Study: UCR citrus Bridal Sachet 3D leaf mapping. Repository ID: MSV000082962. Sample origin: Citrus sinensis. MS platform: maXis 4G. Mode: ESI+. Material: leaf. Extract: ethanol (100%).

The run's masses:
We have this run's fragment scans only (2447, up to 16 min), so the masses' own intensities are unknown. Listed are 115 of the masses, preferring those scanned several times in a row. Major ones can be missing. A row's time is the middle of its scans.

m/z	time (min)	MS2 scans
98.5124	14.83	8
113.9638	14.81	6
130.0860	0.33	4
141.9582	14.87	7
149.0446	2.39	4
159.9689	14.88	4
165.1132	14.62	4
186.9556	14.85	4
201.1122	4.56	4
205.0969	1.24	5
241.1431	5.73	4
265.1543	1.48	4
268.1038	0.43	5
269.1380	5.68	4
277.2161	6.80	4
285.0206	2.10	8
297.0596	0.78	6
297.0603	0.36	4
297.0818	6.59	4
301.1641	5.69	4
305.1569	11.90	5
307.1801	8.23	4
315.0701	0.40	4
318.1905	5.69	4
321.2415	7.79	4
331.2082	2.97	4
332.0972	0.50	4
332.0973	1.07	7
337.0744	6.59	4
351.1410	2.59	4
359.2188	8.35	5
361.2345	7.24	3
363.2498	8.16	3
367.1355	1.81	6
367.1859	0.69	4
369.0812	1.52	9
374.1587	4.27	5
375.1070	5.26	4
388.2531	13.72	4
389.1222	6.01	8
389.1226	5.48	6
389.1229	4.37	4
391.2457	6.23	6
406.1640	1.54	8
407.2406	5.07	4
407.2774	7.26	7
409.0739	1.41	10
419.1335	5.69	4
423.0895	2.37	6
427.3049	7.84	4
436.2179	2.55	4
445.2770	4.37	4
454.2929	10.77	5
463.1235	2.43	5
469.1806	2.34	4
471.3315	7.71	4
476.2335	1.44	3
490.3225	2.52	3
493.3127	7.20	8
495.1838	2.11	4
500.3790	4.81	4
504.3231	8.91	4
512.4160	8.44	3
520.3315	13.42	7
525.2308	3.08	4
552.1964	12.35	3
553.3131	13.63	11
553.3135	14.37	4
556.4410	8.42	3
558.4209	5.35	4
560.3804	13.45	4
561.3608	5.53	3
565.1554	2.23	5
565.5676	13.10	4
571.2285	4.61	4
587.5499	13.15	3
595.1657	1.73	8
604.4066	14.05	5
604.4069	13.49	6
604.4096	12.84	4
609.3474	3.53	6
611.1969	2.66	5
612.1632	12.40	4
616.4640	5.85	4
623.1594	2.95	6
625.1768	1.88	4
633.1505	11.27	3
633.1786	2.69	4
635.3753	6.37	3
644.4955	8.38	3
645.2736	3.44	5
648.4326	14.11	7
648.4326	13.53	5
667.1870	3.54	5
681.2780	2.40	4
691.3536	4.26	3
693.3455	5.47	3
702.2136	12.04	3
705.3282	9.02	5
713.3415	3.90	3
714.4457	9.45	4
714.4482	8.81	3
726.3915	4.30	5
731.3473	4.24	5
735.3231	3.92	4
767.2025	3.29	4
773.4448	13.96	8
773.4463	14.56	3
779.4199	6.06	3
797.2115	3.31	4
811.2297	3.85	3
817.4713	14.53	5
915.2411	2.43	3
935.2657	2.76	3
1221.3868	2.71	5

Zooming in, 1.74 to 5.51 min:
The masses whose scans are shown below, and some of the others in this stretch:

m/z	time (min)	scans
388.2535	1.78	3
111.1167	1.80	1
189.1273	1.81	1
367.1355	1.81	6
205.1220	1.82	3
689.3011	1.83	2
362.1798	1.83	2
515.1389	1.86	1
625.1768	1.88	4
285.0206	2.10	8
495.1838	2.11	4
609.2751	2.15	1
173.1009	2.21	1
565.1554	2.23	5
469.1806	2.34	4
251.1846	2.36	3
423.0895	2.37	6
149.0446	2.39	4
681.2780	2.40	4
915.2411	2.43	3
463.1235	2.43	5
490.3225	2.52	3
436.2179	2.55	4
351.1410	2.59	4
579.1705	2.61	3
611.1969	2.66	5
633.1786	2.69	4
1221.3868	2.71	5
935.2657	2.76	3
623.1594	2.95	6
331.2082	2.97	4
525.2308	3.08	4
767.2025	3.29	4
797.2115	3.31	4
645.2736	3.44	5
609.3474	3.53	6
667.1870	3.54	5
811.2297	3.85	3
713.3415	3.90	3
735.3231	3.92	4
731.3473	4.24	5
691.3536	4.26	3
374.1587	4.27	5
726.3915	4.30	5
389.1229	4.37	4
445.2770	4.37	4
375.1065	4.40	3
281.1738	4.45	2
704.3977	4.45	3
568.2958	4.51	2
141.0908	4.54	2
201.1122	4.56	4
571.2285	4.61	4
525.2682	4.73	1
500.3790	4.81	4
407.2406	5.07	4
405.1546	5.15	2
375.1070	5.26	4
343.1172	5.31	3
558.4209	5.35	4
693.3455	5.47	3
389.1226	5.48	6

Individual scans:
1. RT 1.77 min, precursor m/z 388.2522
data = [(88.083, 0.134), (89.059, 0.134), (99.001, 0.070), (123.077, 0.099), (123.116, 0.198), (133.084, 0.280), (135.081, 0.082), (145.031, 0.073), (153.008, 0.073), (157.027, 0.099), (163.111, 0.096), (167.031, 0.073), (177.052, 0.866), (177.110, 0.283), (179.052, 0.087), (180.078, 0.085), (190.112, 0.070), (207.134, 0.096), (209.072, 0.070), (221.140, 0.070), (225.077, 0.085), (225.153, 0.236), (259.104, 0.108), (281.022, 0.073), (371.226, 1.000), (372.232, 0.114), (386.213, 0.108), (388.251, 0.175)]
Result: Ion formula probably C16H38NO9+. Another ion of the same compound would help confirm this.

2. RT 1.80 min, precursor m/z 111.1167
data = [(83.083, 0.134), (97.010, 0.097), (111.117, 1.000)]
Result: Composition C8H15+; not identified further. This scan alone may not settle the call.

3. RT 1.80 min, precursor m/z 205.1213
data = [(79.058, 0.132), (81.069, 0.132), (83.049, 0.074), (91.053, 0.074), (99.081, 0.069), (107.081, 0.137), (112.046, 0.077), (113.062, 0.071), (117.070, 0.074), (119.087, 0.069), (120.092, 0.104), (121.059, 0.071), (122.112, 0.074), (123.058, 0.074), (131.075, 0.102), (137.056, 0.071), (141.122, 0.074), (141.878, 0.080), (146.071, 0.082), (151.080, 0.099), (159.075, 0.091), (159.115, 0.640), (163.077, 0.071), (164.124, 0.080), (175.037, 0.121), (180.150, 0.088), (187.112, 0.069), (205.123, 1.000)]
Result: Ion formula probably C13H17O2+.

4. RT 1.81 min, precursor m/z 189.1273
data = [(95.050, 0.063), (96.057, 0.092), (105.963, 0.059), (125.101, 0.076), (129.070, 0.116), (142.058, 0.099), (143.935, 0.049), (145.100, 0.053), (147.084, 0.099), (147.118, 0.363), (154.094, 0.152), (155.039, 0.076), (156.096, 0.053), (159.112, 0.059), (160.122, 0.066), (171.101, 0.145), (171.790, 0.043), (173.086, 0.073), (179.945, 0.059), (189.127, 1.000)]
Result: Ion formula probably C13H17O+. This scan alone may not settle the call.

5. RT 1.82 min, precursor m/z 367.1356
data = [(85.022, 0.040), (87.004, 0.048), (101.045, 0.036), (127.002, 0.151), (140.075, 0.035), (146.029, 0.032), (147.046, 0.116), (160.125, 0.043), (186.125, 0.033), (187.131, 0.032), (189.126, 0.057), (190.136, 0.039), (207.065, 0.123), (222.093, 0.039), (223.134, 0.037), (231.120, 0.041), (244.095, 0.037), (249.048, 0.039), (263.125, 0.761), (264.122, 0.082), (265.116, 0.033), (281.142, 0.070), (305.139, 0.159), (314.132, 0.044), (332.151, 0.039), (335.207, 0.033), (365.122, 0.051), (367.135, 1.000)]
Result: Ion formula probably C16H24NaO8+. This scan alone may not settle the call.
Peak assignments: 87.004 CH4NaO3+; 127.002 C5H3O4+; 187.131 C10H19O3+; 207.065 C11H11O4+; 367.135 C16H24NaO8+ precursor

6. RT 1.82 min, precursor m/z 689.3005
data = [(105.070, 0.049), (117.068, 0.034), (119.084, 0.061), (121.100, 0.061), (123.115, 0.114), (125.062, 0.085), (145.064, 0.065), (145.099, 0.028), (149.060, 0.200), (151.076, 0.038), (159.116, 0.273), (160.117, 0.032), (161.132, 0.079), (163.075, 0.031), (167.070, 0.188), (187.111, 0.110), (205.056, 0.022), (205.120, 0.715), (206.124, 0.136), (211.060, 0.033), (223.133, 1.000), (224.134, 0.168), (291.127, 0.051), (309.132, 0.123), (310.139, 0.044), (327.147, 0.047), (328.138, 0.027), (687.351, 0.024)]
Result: Ion formula probably C32H49O16+.
Peak assignments: 105.070 C8H9+; 119.084 C9H11+; 121.100 C9H13+; 123.115 C9H15+; 145.064 C10H9O+; 149.060 C9H9O2+; 159.116 C12H15+; 161.132 C12H17+; 167.070 C9H11O3+; 187.111 C13H15O+; 205.120 C13H17O2+; 223.133 C13H19O3+; 309.132 C16H21O6+

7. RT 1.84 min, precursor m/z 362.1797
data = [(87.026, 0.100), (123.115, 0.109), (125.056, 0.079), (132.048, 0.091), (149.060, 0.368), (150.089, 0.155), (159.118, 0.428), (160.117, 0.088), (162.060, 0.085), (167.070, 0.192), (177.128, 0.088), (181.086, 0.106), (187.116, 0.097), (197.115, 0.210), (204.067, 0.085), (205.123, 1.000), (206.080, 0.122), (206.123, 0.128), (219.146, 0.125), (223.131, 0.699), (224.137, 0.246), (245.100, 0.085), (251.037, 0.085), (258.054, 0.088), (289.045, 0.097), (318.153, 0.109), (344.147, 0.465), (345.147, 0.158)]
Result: C16H28NO8+; most likely C16H24O8 as [M+NH4]+. No structure assigned. This scan alone may not settle the call.
Peak assignments: 123.115 C9H15+; 149.060 C9H9O2+; 159.118 C12H15+; 167.070 C9H11O3+; 177.128 C12H17O+; 181.086 C10H13O3+; 197.115 C11H17O3+; 205.123 C13H17O2+; 223.131 C13H19O3+; 245.100 C11H17O6+; 318.153 C14H24NO7+

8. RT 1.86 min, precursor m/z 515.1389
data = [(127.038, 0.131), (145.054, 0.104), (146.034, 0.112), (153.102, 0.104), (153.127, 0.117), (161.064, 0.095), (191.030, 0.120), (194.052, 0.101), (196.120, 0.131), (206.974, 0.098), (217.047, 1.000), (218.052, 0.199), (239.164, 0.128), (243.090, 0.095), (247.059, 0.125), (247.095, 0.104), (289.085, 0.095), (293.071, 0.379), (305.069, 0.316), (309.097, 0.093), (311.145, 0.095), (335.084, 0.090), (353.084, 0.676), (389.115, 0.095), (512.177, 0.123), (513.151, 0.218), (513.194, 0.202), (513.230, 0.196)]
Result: Composition C22H27O14+; not identified further. This scan alone may not settle the call.
Peak assignments: 127.038 C6H7O3+; 153.127 C10H17O+; 217.047 C12H9O4+; 239.164 C14H23O3+; 247.059 C13H11O5+; 247.095 C14H15O4+; 289.085 C19H13O3+; 293.071 C7H17O12+; 305.069 C8H17O12+; 309.097 C15H17O7+; 311.145 C16H23O6+; 353.084 C16H17O9+

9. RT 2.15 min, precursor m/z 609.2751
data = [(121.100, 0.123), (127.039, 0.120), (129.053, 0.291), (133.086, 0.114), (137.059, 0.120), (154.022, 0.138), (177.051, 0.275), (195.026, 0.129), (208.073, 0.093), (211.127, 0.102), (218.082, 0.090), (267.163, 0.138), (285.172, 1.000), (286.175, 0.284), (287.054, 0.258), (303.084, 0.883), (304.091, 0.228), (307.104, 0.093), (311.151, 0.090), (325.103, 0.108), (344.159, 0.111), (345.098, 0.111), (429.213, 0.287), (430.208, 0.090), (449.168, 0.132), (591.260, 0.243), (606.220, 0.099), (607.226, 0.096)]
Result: Precursor loses H2O to 591.260, C6H12O6 to 429.213, C12H20O10 to 285.172.

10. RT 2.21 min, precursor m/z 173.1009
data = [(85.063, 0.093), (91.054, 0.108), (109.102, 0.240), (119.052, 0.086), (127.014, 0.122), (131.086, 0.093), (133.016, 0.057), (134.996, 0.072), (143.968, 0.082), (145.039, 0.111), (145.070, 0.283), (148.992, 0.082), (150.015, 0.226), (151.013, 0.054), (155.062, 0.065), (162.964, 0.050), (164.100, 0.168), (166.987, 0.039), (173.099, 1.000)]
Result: By mass alone: 109.102 C8H13+.

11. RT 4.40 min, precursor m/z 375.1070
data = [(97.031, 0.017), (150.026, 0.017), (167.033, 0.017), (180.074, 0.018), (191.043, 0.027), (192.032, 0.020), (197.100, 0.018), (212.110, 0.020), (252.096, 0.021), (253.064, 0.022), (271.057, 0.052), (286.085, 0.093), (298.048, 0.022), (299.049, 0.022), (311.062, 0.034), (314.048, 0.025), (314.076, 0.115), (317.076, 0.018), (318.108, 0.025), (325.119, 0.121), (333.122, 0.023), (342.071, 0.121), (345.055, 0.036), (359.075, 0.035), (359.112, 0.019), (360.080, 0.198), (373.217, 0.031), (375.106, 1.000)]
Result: C19H19O8+; most likely C19H18O8 as [M+H]+. No structure assigned.
Structure candidates for C19H18O8 [M+H]+, most likely first: 0.06 Hymenoxin, COc1ccc(-c2cc(=O)c3c(O)c(OC)c(O)c(OC)c3o2)cc1OC; 0.04 COc1cc(-c2cc(=O)c3c(O)c(OC)c(OC)cc3o2)cc(O)c1OC; 0.03 8-Methoxycirsilineol, COc1cc(-c2cc(=O)c3c(O)c(OC)c(OC)c(OC)c3o2)ccc1O; 0.87 something else
Peak assignments: 167.033 C8H7O4+; 271.057 C15H11O5+; 359.075 C18H15O8+; 375.106 C19H19O8+ precursor

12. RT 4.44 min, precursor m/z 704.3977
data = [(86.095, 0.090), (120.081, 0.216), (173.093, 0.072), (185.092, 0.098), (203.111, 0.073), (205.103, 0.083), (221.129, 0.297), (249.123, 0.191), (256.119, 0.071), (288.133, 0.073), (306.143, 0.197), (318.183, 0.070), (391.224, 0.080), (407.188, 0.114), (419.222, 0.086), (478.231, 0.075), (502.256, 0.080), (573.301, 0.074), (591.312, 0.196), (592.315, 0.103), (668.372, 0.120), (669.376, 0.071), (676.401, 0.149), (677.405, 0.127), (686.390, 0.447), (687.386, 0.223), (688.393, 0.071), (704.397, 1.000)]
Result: C34H54N7O9+; most likely C34H53N7O9 as [M+H]+. No structure assigned.
Peak assignments: 86.095 C5H12N+; 120.081 C8H10N+; 173.093 C7H13N2O3+; 185.092 C8H13N2O3+; 221.129 C12H17N2O2+; 249.123 C13H17N2O3+; 288.133 C15H18N3O3+; 478.231 C22H32N5O7+; 668.372 C34H50N7O7+; 676.401 C33H54N7O8+; 686.390 C34H52N7O8+; 704.397 C34H54N7O9+ precursor

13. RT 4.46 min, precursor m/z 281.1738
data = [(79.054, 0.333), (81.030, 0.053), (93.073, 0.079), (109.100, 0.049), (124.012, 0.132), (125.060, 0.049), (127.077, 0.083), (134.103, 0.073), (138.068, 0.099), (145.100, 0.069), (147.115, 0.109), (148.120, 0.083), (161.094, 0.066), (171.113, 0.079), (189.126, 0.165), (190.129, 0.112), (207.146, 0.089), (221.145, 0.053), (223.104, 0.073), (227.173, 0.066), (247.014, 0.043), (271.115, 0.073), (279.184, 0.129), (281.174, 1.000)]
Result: Composition C16H25O4+; not identified further. This scan alone may not settle the call.

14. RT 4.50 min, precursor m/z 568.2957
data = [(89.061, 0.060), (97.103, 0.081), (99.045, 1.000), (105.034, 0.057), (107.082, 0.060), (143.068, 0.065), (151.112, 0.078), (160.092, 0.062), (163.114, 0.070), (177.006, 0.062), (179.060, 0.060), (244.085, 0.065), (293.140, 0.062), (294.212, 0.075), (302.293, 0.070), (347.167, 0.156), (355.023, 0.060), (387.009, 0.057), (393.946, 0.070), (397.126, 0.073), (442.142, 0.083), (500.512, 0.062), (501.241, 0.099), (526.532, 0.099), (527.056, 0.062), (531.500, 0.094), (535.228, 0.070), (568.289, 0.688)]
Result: By mass alone: 99.045 C5H7O2+, 89.061 C4H9O2+.

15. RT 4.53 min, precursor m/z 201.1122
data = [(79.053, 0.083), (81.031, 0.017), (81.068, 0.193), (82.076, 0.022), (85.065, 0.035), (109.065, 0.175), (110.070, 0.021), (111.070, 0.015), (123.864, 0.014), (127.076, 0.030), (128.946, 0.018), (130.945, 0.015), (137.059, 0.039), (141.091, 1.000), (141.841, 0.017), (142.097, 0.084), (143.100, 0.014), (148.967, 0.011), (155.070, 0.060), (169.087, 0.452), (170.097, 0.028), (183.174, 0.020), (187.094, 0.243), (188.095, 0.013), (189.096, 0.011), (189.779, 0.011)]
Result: C10H17O4+; most likely C10H16O4 as [M+H]+. No structure assigned.
Structure candidates for C10H16O4 [M+H]+, most likely first: 0.21 dimethyl cyclohexanedicarboxylate, COC(=O)C1CCC(C(=O)OC)CC1; 0.08 dimethyl cyclohexane-1,1-dicarboxylate, COC(=O)C1(C(=O)OC)CCCCC1; 0.04 dimethyl (1R,2R)-cyclohexane-1,2-dicarboxylate, COC(=O)C1CCCCC1C(=O)OC; 0.04 dimethyl 3-methylcyclopentane-1,1-dicarboxylate, COC(=O)C1(C(=O)OC)CCC(C)C1; 0.63 something else
Peak assignments: 79.053 C6H7+; 109.065 C7H9O+; 141.091 C8H13O2+; 155.070 C8H11O3+; 169.087 C9H13O3+; 187.094 C9H15O4+

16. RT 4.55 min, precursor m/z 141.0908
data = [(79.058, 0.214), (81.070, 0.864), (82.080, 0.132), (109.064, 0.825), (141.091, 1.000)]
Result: Composition C8H13O2+; not identified further.
Peak assignments: 81.070 C6H9+; 109.064 C7H9O+; 141.091 C8H13O2+ precursor

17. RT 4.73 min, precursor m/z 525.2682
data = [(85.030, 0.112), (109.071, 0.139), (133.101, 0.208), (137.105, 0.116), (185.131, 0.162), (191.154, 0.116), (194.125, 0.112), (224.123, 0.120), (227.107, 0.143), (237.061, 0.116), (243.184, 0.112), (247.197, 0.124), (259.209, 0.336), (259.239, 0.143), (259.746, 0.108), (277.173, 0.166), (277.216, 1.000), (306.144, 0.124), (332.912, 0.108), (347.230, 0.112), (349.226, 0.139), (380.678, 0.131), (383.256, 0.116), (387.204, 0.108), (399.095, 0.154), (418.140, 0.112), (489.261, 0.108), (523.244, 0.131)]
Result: By mass alone: 133.101 C10H13+.

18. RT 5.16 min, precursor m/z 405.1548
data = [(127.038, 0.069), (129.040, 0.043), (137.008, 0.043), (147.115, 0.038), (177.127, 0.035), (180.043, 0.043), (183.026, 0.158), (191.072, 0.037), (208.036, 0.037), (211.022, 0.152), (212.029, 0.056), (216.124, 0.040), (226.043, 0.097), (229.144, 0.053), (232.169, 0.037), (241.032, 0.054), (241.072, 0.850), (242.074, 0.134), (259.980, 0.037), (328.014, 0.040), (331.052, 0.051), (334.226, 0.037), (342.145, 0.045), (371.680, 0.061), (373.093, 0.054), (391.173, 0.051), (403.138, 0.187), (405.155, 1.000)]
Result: C21H25O8+; most likely C21H24O8 as [M+H]+. No structure assigned.
Structure candidates for C21H24O8 [M+H]+, most likely first: 0.41 Citromitin, COc1ccc(C2CC(=O)c3c(OC)c(OC)c(OC)c(OC)c3O2)cc1OC; 0.05 COc1c(C)cc(C2CC(=O)c3c(OC)c(OC)c(OC)c(OC)c3O2)cc1O; 0.05 COc1ccc(C=CC(=O)c2c(O)c(OC)c(OC)c(OC)c2OC)cc1OC; 0.49 something else
Peak assignments: 127.038 C6H7O3+; 137.008 C3H5O6+; 147.115 C11H15+; 177.127 C12H17O+; 211.022 C9H7O6+; 241.032 C10H9O7+; 241.072 C11H13O6+; 405.155 C21H25O8+ precursor

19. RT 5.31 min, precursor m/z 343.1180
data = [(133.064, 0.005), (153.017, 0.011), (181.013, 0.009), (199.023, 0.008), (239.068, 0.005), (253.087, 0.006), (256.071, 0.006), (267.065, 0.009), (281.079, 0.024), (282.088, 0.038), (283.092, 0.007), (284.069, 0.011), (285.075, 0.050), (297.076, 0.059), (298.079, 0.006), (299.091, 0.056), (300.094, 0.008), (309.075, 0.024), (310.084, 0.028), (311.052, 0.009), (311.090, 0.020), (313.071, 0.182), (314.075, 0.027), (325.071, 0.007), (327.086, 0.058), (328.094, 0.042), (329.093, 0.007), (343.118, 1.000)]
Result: Putatively Scutellarein tetramethyl ether (C19H18O6, [M+H]+): COc1ccc(-c2cc(=O)c3c(OC)c(OC)c(OC)cc3o2)cc1.
Peak assignments: 133.064 C9H9O+; 153.017 C7H5O4+; 181.013 C8H5O5+; 199.023 C8H7O6+; 239.068 C15H11O3+; 253.087 C16H13O3+; 267.065 C16H11O4+; 281.079 C17H13O4+; 285.075 C16H13O5+; 297.076 C17H13O5+; 299.091 C17H15O5+; 309.075 C18H13O5+; 311.090 C18H15O5+; 313.071 C17H13O6+; 327.086 C18H15O6+; 343.118 C19H19O6+ precursor

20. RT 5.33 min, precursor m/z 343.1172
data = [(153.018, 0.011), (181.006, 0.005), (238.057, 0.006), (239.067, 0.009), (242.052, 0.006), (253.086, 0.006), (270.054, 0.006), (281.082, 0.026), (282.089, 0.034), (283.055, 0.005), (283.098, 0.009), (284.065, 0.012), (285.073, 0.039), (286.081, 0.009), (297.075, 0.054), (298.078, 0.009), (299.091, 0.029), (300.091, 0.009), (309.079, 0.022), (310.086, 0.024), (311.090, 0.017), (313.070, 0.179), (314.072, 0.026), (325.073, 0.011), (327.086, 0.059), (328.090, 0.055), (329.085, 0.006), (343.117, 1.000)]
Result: Scutellarein tetramethyl ether, COc1ccc(-c2cc(=O)c3c(OC)c(OC)c(OC)cc3o2)cc1 or a close isomer (C19H18O6, [M+H]+). Class: Flavonoids.
Structure candidates for C19H18O6 [M+H]+, most likely first: 0.40 Scutellarein tetramethyl ether, COc1ccc(-c2cc(=O)c3c(OC)c(OC)c(OC)cc3o2)cc1; 0.03 2-(4-hydroxy-3-methylphenyl)-5,6,7-trimethoxychromen-4-one, COc1cc2oc(-c3ccc(O)c(C)c3)cc(=O)c2c(OC)c1OC; 0.57 something else
Peak assignments: 153.018 C7H5O4+; 281.082 C17H13O4+; 283.098 C17H15O4+; 285.073 C16H13O5+; 297.075 C17H13O5+; 299.091 C17H15O5+; 311.090 C18H15O5+; 313.070 C17H13O6+; 327.086 C18H15O6+; 343.117 C19H19O6+ precursor

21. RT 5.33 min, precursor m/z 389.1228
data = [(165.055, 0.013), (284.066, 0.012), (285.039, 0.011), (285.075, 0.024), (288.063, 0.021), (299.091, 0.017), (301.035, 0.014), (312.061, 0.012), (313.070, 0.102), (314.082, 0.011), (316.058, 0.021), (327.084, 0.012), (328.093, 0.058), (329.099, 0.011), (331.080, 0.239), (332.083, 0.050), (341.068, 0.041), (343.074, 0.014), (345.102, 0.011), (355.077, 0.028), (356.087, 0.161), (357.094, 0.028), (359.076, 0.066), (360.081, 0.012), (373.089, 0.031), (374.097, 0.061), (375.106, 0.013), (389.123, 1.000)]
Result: [M+H]+ of C20H20O8. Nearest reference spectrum Artemetin, COc1ccc(-c2oc3cc(OC)c(OC)c(O)c3c(=O)c2OC)cc1OC; the fit is partial, so an isomer is as likely.
Peak assignments: 165.055 C9H9O3+; 285.075 C16H13O5+; 299.091 C17H15O5+; 301.035 C15H9O7+; 313.070 C17H13O6+; 327.084 C18H15O6+; 331.080 C17H15O7+; 355.077 C19H15O7+; 359.076 C18H15O8+; 373.089 C19H17O8+; 389.123 C20H21O8+ precursor

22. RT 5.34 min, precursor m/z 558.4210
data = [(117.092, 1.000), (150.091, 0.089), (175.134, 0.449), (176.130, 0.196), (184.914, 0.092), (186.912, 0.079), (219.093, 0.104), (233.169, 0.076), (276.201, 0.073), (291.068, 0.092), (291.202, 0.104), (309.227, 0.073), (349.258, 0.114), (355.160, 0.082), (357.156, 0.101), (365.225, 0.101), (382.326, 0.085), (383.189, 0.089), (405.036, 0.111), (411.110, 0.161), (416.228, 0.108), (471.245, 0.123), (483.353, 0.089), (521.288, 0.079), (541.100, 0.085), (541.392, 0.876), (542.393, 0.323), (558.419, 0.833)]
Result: Composition C27H60NO10+; not identified further. Another ion of the same compound would help confirm this.
Peak assignments: 117.092 C6H13O2+; 150.091 C9H12NO+; 175.134 C9H19O3+; 309.227 C15H33O6+; 483.353 C24H51O9+; 541.392 C27H57O10+; 558.419 C27H60NO10+ precursor

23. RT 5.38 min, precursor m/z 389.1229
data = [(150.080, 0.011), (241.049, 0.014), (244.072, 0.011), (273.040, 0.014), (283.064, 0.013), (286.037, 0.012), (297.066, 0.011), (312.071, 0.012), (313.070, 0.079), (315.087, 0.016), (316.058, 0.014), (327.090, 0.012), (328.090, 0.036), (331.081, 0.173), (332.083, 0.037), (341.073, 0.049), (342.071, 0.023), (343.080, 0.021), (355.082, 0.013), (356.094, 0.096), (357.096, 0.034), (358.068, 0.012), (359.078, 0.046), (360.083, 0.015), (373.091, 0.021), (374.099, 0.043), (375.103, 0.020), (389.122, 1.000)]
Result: Artemetin, COc1ccc(-c2oc3cc(OC)c(OC)c(O)c3c(=O)c2OC)cc1OC or a close isomer (C20H20O8, [M+H]+).
Structure candidates for C20H20O8 [M+H]+, most likely first: 0.21 Artemetin, COc1ccc(-c2oc3cc(OC)c(OC)c(O)c3c(=O)c2OC)cc1OC; 0.79 something else
Peak assignments: 241.049 C14H9O4+; 273.040 C14H9O6+; 313.070 C17H13O6+; 315.087 C17H15O6+; 331.081 C17H15O7+; 343.080 C18H15O7+; 355.082 C19H15O7+; 359.078 C18H15O8+; 373.091 C19H17O8+; 389.122 C20H21O8+ precursor

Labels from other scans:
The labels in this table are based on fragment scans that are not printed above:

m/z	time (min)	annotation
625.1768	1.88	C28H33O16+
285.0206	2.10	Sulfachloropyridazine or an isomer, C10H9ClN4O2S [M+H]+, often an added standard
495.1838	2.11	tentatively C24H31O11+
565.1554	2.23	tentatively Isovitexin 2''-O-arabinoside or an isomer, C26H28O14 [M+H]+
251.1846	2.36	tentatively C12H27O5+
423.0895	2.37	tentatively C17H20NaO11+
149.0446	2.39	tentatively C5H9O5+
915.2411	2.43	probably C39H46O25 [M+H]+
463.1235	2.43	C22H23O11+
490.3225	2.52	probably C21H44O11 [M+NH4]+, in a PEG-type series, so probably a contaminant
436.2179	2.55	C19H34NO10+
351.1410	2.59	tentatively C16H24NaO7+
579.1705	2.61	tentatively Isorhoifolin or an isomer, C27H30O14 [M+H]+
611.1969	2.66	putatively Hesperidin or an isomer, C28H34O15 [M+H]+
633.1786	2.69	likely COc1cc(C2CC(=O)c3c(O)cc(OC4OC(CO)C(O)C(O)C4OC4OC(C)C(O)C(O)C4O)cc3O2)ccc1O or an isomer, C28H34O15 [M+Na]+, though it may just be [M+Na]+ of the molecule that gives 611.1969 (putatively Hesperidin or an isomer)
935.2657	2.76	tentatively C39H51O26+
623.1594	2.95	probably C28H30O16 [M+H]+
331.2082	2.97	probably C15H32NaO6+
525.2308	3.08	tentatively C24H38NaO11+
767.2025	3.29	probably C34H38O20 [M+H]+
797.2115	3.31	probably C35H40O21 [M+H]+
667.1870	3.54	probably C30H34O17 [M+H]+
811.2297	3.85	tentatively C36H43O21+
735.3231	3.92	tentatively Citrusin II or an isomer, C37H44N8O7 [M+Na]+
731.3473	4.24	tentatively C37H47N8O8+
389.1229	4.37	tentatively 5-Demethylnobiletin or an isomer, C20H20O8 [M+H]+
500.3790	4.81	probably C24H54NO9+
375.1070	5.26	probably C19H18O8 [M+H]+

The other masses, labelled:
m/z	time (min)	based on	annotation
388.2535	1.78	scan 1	tentatively C16H38NO9+, in a PEG-type series, so probably a contaminant
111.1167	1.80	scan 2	probably C8H15+
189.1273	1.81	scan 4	tentatively C13H17O+
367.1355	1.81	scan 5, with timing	probably [M+Na]+ of the molecule that gives 362.1798 (C16H24O8)
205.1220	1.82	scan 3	tentatively C13H17O2+
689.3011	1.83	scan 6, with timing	probably [2M+H]+ of the molecule that gives 362.1798 (C16H24O8)
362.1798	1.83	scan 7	probably C16H24O8 [M+NH4]+
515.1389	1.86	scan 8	probably C22H27O14+
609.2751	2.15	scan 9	unknown
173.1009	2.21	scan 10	unknown
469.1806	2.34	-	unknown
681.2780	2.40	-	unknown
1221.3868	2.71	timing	probably [2M+H]+ of the molecule that gives 611.1969 (putatively Hesperidin or an isomer)
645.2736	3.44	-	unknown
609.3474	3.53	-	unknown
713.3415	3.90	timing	probably [M+H]+ of the molecule that gives 735.3231 (tentatively Citrusin II or an isomer)
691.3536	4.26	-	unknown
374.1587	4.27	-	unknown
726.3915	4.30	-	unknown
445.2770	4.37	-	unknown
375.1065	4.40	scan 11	probably C19H18O8 [M+H]+
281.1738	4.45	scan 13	probably C16H25O4+
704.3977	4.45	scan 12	probably C34H53N7O9 [M+H]+
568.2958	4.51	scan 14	unknown
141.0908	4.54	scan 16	C8H13O2+
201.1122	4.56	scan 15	probably C10H16O4 [M+H]+
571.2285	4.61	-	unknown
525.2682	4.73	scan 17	unknown
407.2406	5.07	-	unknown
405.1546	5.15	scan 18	probably C21H24O8 [M+H]+
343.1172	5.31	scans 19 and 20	putatively Scutellarein tetramethyl ether, C19H18O6 [M+H]+
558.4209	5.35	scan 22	probably C27H60NO10+
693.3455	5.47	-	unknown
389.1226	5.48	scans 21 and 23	Artemetin or an isomer, C20H20O8 [M+H]+

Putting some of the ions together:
- At 1.83 min, 3 masses probably come from one molecule, C16H24O8: 362.1798 [M+NH4]+, 367.1355 [M+Na]+ and 689.3011 [2M+H]+.
- At 2.66 min, 2 masses probably come from one molecule, putatively Hesperidin or an isomer (C28H34O15): 611.1969 [M+H]+ and 1221.3868 [2M+H]+.
- At 3.92 min, 2 masses probably come from one molecule, tentatively Citrusin II or an isomer (C37H44N8O7): 735.3231 [M+Na]+ and 713.3415 [M+H]+.